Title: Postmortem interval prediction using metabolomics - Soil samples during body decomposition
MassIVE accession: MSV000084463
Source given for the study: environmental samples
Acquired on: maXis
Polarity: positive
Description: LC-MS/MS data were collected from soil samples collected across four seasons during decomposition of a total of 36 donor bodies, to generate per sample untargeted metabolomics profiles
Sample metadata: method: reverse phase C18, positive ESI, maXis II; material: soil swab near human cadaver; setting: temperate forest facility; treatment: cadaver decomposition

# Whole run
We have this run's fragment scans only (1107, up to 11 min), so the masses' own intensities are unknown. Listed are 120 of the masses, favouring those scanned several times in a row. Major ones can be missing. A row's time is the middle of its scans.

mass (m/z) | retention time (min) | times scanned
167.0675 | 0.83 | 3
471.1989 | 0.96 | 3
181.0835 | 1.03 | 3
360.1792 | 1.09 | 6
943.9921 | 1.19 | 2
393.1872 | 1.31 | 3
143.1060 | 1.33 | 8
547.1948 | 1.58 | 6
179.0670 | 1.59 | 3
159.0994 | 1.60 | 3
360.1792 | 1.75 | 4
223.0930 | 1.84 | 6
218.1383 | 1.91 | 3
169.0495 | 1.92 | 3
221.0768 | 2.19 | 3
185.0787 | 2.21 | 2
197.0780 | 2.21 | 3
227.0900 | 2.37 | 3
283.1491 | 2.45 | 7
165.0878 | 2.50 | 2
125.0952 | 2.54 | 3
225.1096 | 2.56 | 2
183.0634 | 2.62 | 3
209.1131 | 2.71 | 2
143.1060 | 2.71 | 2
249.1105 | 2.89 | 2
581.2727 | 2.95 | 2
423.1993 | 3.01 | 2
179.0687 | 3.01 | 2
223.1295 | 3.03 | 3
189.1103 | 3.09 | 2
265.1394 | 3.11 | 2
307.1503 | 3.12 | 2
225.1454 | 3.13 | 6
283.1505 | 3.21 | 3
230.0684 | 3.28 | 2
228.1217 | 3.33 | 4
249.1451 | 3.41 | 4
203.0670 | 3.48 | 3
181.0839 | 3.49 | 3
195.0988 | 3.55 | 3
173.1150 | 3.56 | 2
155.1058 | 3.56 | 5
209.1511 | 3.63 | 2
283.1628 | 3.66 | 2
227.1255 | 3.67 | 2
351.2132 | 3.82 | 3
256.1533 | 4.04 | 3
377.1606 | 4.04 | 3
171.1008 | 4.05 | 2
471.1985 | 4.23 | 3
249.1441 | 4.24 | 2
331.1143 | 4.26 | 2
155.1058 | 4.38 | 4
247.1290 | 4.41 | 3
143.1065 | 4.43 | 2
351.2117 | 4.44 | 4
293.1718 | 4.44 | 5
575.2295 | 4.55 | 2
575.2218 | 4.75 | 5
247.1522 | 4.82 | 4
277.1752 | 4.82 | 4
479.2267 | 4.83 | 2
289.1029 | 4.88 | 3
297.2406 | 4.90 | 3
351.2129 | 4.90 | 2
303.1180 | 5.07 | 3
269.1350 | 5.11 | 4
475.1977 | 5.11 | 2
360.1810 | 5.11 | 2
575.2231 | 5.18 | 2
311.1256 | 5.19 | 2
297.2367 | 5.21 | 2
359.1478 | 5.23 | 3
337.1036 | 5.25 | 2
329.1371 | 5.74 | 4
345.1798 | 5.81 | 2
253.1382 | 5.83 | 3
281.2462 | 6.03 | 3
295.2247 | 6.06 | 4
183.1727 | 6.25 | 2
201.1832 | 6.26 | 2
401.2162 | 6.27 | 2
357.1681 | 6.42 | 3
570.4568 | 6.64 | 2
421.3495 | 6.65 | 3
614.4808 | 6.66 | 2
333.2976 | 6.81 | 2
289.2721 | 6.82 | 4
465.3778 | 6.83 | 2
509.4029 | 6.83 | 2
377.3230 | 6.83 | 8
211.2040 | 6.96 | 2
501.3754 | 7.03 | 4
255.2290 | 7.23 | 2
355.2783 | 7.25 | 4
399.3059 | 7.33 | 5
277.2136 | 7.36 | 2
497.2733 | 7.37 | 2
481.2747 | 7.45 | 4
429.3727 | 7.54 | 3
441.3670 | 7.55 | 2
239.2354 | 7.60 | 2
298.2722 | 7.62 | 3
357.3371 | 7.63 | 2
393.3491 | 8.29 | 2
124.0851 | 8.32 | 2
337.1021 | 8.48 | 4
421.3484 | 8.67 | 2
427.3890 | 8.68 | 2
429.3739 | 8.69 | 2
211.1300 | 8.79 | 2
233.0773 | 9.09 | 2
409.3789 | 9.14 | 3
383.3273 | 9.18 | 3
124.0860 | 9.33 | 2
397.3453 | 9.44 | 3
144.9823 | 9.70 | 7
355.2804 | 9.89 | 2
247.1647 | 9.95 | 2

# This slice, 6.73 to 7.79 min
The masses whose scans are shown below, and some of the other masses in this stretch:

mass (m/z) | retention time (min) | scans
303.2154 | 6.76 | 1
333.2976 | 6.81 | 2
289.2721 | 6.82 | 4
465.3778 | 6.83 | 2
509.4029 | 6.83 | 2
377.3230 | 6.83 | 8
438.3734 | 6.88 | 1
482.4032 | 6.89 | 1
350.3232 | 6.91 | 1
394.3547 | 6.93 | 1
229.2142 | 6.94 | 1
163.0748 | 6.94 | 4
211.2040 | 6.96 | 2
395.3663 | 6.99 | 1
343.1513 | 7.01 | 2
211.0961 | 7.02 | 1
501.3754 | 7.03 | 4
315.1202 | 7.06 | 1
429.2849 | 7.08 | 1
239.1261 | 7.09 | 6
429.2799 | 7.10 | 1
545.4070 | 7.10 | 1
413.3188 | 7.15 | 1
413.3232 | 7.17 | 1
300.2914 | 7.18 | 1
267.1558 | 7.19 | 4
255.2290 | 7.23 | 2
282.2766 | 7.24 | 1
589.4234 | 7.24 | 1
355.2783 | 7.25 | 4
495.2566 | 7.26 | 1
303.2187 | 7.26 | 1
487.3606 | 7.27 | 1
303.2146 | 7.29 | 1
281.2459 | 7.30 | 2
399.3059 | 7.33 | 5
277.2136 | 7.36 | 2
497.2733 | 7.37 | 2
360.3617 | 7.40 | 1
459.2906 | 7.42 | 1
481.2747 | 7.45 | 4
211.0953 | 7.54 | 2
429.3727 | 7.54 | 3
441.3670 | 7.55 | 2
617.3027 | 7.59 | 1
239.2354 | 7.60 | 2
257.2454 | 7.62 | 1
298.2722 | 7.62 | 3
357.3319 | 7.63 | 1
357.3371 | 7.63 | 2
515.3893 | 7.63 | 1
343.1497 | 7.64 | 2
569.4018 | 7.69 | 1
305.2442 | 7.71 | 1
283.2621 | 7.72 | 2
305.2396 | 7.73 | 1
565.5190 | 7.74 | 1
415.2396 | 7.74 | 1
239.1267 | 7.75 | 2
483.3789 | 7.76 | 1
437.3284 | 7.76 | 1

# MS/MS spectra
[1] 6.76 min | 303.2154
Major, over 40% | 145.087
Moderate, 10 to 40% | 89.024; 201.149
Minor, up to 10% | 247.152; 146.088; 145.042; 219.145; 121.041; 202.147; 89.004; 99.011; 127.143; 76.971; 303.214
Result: [M+H]+ of C16H30O5; best candidate, uncertain: dibutyl 2-butoxybutanedioate, CCCCOC(=O)CC(OCCCC)C(=O)OCCCC. Estimated probability 0.70.
Peaks:
- m/z 303.214 precursor
- m/z 247.152 C12H23O5+
- m/z 201.149 C11H21O3+
- m/z 145.087 C7H13O3+
- m/z 89.024 C3H5O3+
Ranked candidates for C16H30O5 [M+H]+:
- dibutyl 2-butoxybutanedioate, CCCCOC(=O)CC(OCCCC)C(=O)OCCCC, p=0.70
- bis(2-methylpropyl) 2-(2-methylpropoxy)butanedioate, CC(C)COC(=O)CC(OCC(C)C)C(=O)OCC(C)C, p=0.03
- something else, p=0.27

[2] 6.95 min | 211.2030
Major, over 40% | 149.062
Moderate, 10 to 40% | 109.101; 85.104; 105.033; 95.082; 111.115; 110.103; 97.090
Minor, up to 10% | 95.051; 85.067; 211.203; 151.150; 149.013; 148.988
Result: Ion formula C14H27O+; adduct and structure open. A better scan would help confirm this. Much of the strong signal is not assigned to this ion.

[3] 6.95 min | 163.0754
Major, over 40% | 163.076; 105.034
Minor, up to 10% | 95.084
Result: Ion formula C10H11O2+; adduct and structure open. A better scan would help confirm this. Estimated probability 0.98.
Peaks:
- m/z 163.076 precursor
- m/z 105.034 C7H5O+
Ranked candidates for C10H10O2 [M+H]+:
- Benzoylacetone, CC(=O)CC(=O)c1ccccc1, p=0.26
- Allyl benzoate, C=CCOC(=O)c1ccccc1, p=0.19
- something else, p=0.55

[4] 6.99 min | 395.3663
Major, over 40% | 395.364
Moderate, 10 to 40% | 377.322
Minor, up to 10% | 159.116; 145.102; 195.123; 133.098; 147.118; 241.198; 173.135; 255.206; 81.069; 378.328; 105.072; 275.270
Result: Best ion formula, uncertain: C29H47+. A better scan would help confirm this.

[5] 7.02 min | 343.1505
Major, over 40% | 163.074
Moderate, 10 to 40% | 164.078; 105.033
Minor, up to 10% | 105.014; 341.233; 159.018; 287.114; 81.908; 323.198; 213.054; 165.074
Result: Likely Di(propylene glycol) dibenzoate, CC(COCC(C)OC(=O)c1ccccc1)OC(=O)c1ccccc1 or a close isomer (C20H22O5, [M+H]+). A better scan would help confirm this. Estimated probability 0.79.
Peaks:
- m/z 163.074 C10H11O2+
- m/z 105.033 C7H5O+
Ranked candidates for C20H22O5 [M+H]+:
- Di(propylene glycol) dibenzoate, CC(COCC(C)OC(=O)c1ccccc1)OC(=O)c1ccccc1, p=0.39
- 2-(2-benzoyloxypropoxy)propyl benzoate, CC(COC(=O)c1ccccc1)OCC(C)OC(=O)c1ccccc1, p=0.09
- 3-(3-benzoyloxypropoxy)propyl benzoate, O=C(OCCCOCCCOC(=O)c1ccccc1)c1ccccc1, p=0.08
- 2-(1-benzoyloxypropan-2-yloxy)propyl benzoate, CC(COC(=O)c1ccccc1)OC(C)COC(=O)c1ccccc1, p=0.07
- something else, p=0.37

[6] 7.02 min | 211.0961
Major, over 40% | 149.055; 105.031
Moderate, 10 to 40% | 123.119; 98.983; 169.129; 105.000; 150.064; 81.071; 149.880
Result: C11H15O4+; most likely C11H14O4 as [M+H]+. No structure assigned. Much of the strong signal is not assigned to this ion.

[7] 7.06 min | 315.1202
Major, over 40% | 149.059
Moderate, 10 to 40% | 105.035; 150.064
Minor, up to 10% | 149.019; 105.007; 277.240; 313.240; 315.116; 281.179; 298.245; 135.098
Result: Likely Diethylene glycol dibenzoate, O=C(OCCOCCOC(=O)c1ccccc1)c1ccccc1 (C18H18O5, [M+H]+). A better scan would help confirm this. Estimated probability 0.87.
Peaks:
- m/z 149.059 C9H9O2+
- m/z 105.035 C7H5O+ benzoyl
Ranked candidates for C18H18O5 [M+H]+:
- Diethylene glycol dibenzoate, O=C(OCCOCCOC(=O)c1ccccc1)c1ccccc1, p=0.87
- something else, p=0.13

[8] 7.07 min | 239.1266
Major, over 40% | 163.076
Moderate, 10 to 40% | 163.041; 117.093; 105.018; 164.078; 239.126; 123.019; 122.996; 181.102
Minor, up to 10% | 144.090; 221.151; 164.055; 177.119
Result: C13H19O4+; most likely C13H18O4 as [M+H]+. No structure assigned. A better scan would help confirm this. Estimated probability 0.93.
Peaks:
- m/z 239.126 precursor
- m/z 163.076 C10H11O2+
- m/z 105.018 C3H5O4+

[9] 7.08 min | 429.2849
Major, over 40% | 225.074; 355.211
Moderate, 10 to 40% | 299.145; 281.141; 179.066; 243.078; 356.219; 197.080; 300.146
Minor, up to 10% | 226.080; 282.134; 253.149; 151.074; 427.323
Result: C23H41O7+; most likely C23H40O7 as [M+H]+. No structure assigned. Estimated probability 0.81.
Peaks:
- m/z 355.211 C19H31O6+
- m/z 299.145 C15H23O6+
- m/z 225.074 C11H13O5+
- m/z 197.080 C10H13O4+
- m/z 151.074 C9H11O2+

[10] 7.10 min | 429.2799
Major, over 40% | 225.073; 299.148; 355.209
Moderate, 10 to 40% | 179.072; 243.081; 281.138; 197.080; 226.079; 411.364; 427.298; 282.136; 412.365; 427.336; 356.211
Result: Ion formula C23H41O7+; adduct and structure open. A better scan would help confirm this. Much of the strong signal is not assigned to this ion.

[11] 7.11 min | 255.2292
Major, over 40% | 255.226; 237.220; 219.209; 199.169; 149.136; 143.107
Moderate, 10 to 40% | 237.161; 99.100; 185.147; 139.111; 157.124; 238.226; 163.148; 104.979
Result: Mass differences fit H2O to 237.220, 2 H2O to 219.209. No formula scored well. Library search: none.

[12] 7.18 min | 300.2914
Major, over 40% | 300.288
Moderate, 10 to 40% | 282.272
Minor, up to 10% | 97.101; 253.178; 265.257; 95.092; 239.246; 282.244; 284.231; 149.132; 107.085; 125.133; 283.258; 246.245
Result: Best ion formula, uncertain: C18H38NO2+. A better scan would help confirm this.

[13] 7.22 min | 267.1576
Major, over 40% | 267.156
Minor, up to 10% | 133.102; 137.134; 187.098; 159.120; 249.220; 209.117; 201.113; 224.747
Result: Best ion formula, uncertain: C15H23O4+. Estimated probability 0.73.
Peaks:
- m/z 267.156 precursor
- m/z 209.117 C12H17O3+
- m/z 201.113 C10H17O4+
- m/z 187.098 C9H15O4+
- m/z 137.134 C10H17+
- m/z 133.102 C10H13+

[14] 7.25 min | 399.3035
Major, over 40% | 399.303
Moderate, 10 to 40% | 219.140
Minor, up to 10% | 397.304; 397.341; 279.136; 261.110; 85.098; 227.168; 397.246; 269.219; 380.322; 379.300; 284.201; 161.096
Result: Mass differences fit HF to 379.300. No formula scored well. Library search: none.

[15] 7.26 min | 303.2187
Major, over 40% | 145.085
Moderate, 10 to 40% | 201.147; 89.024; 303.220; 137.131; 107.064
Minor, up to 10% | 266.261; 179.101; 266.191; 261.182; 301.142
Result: Ranked ion formulas (unconfirmed): C16H31O5+, score 0.10. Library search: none.

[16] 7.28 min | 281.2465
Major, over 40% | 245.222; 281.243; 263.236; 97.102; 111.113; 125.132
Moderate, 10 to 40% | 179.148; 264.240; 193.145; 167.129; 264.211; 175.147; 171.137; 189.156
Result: Mass differences fit H2O to 263.236. Low-mass fragments fit 125.132 C9H17+, 97.102 C7H13+. No formula scored well. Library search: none.

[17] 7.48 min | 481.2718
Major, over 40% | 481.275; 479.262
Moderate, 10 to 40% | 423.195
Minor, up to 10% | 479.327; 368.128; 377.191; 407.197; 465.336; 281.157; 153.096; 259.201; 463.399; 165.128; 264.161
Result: Best ion formula, uncertain: C24H42NaO8+. This ion alone may not settle the call.

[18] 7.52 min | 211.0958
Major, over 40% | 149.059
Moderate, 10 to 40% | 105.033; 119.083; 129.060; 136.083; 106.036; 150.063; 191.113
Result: Likely 2-(2-Hydroxyethoxy)ethyl benzoate, O=C(OCCOCCO)c1ccccc1 (C11H14O4, [M+H]+). A better scan would help confirm this. Estimated probability 0.77.
Peaks:
- m/z 149.059 C9H9O2+
- m/z 105.033 C7H5O+ benzoyl
Ranked candidates for C11H14O4 [M+H]+:
- 2-(2-Hydroxyethoxy)ethyl benzoate, O=C(OCCOCCO)c1ccccc1, p=0.77
- something else, p=0.23

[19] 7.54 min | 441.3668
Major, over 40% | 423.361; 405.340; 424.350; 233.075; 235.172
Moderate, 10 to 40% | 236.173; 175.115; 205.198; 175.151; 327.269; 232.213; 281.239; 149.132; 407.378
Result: Best ion formula, uncertain: C30H49O2+. A better scan would help confirm this. Much of the strong signal is not assigned to this ion.

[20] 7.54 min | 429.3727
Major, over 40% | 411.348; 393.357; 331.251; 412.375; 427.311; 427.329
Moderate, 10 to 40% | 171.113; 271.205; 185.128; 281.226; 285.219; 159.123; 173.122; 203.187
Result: Best ion formula, uncertain: C29H49O2+. A better scan would help confirm this. Much of the strong signal is not assigned to this ion.

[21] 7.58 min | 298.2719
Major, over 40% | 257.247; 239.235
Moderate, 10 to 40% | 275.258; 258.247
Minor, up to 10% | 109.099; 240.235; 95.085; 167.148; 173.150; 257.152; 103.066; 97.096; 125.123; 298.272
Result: Ion formula C18H36NO2+; adduct and structure open. A better scan would help confirm this. Estimated probability 0.90.
Peaks:
- m/z 298.272 precursor
- m/z 257.247 C16H33O2+
- m/z 240.235 C15H30NO+
- m/z 239.235 C16H31O+
- m/z 95.085 C7H11+

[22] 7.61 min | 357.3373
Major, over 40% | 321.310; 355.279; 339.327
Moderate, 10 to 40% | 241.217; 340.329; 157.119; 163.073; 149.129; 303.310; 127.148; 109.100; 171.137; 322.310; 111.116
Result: Best ion formula, uncertain: C22H45O3+. A better scan would help confirm this. Much of the strong signal is not assigned to this ion.

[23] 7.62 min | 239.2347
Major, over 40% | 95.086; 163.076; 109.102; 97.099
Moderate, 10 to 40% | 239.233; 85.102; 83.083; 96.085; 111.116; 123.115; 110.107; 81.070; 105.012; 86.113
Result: Ion formula C16H31O+; adduct and structure open. A better scan would help confirm this.

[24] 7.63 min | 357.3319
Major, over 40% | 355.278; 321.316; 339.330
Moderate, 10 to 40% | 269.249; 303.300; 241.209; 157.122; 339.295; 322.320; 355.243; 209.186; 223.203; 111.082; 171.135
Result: Best ion formula, uncertain: C22H45O3+. A better scan would help confirm this. Much of the strong signal is not assigned to this ion.

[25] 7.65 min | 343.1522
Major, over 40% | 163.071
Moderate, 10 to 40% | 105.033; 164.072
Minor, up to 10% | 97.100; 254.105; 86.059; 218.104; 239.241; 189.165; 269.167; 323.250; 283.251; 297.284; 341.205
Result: Ion formula C20H23O5+; adduct and structure open. A better scan would help confirm this. Much of the strong signal is not assigned to this ion.

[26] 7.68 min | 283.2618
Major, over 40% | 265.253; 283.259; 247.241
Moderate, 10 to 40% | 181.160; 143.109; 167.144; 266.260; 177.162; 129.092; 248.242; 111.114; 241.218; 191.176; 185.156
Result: Mass differences fit H2O to 265.253, 2 H2O to 247.241, C3H6 to 241.218. Ranked ion formulas (unconfirmed): C18H35O2+, score 0.90. If right, neutral C18H34O2, [M+H]+. Under C18H35O2+: fragment formulas: 265.253 C18H33O+, 247.241 C18H31+, 241.218 C15H29O2+, 181.160 C12H21O+, 167.144 C11H19O+, 129.092 C7H13O2+. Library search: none.

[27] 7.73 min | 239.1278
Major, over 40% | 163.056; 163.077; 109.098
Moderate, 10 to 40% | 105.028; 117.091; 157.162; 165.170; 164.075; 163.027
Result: Ion formula C13H19O4+; adduct and structure open. A better scan would help confirm this. Much of the strong signal is not assigned to this ion.

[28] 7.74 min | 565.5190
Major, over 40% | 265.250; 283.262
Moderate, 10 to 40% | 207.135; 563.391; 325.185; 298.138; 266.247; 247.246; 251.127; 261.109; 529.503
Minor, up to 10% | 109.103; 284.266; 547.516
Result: Best ion formula, uncertain: C36H69O4+. Estimated probability 0.88. Likely class: Fatty Acyls.
Peaks:
- m/z 529.503 C36H65O2+
- m/z 283.262 C18H35O2+
- m/z 265.250 C18H33O+

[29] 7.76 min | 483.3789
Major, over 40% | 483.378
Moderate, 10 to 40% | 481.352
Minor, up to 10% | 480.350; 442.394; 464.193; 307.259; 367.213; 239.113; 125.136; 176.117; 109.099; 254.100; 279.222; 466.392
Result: Best ion formula, uncertain: C30H52NaO3+. This ion alone may not settle the call.

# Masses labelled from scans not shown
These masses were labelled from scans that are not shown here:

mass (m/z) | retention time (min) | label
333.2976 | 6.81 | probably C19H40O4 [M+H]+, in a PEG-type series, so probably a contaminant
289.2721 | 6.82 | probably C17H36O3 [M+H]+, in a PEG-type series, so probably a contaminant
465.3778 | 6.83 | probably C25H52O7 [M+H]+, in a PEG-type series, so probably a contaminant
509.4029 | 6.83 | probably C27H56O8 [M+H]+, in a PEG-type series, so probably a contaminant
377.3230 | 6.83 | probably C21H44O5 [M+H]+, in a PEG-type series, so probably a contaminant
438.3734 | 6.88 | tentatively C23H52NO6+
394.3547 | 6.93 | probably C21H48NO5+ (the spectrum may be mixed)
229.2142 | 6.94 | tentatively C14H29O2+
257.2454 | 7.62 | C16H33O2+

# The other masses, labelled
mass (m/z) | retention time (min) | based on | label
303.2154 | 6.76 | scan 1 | tentatively dibutyl 2-butoxybutanedioate, C16H30O5 [M+H]+, usually a lab contaminant
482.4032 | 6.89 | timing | probably [M+NH4]+ of the molecule that gives 465.3778 (C25H52O7), in a PEG-type series, so probably a contaminant
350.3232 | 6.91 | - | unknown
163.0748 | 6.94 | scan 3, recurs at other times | probably C10H11O2+ (perhaps background, or a peak's tail)
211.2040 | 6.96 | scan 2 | probably C14H27O+ (the spectrum may be mixed)
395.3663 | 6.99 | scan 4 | tentatively C29H47+
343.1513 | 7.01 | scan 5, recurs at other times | likely Di(propylene glycol) dibenzoate or an isomer, C20H22O5 [M+H]+, usually a lab contaminant (perhaps background, or a peak's tail)
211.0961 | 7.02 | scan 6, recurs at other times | probably C11H14O4 [M+H]+ (the spectrum may be mixed) (perhaps background, or a peak's tail)
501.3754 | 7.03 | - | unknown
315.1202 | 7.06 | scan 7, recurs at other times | likely Diethylene glycol dibenzoate, C18H18O5 [M+H]+, usually a lab contaminant (perhaps background, or a peak's tail)
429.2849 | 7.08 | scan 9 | probably C23H40O7 [M+H]+
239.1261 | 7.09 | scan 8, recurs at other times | probably C13H18O4 [M+H]+ (perhaps background, or a peak's tail)
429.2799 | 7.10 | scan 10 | probably C23H41O7+ (the spectrum may be mixed)
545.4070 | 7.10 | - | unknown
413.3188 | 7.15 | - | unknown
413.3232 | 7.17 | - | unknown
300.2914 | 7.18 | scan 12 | tentatively C18H38NO2+
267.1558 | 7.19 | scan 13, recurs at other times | tentatively C15H23O4+ (perhaps background, or a peak's tail)
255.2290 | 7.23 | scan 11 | unknown
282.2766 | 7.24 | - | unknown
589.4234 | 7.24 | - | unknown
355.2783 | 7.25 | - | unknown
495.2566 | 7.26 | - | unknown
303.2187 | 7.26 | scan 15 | unknown
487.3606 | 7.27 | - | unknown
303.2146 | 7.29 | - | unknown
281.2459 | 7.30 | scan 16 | unknown
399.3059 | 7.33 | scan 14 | unknown
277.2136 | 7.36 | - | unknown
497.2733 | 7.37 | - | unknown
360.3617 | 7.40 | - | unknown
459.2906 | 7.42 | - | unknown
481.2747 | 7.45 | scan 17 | tentatively C24H42NaO8+
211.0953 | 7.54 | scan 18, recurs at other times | likely 2-(2-Hydroxyethoxy)ethyl benzoate, C11H14O4 [M+H]+, usually a lab contaminant (perhaps background, or a peak's tail)
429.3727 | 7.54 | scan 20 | tentatively C29H49O2+ (the spectrum may be mixed)
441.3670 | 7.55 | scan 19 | tentatively C30H49O2+ (the spectrum may be mixed)
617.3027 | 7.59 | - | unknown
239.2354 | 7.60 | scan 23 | probably C16H31O+
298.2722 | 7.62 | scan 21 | probably C18H36NO2+
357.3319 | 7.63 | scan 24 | tentatively C22H45O3+ (the spectrum may be mixed)
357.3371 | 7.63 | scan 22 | tentatively C22H45O3+ (the spectrum may be mixed)
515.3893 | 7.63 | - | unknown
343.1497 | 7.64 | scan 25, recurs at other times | probably C20H23O5+ (the spectrum may be mixed) (perhaps background, or a peak's tail)
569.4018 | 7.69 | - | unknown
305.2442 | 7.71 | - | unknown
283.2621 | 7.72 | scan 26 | unknown
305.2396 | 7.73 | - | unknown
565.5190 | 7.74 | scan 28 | tentatively C36H69O4+
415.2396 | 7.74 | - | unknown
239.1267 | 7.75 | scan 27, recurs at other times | probably C13H19O4+ (the spectrum may be mixed) (perhaps background, or a peak's tail)
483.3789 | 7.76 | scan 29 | tentatively C30H52NaO3+
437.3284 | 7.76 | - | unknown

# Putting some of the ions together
- At 6.83 min, 2 masses probably come from one molecule, C25H52O7, in a PEG-type series, so probably a contaminant: 465.3778 [M+H]+ and 482.4032 [M+NH4]+.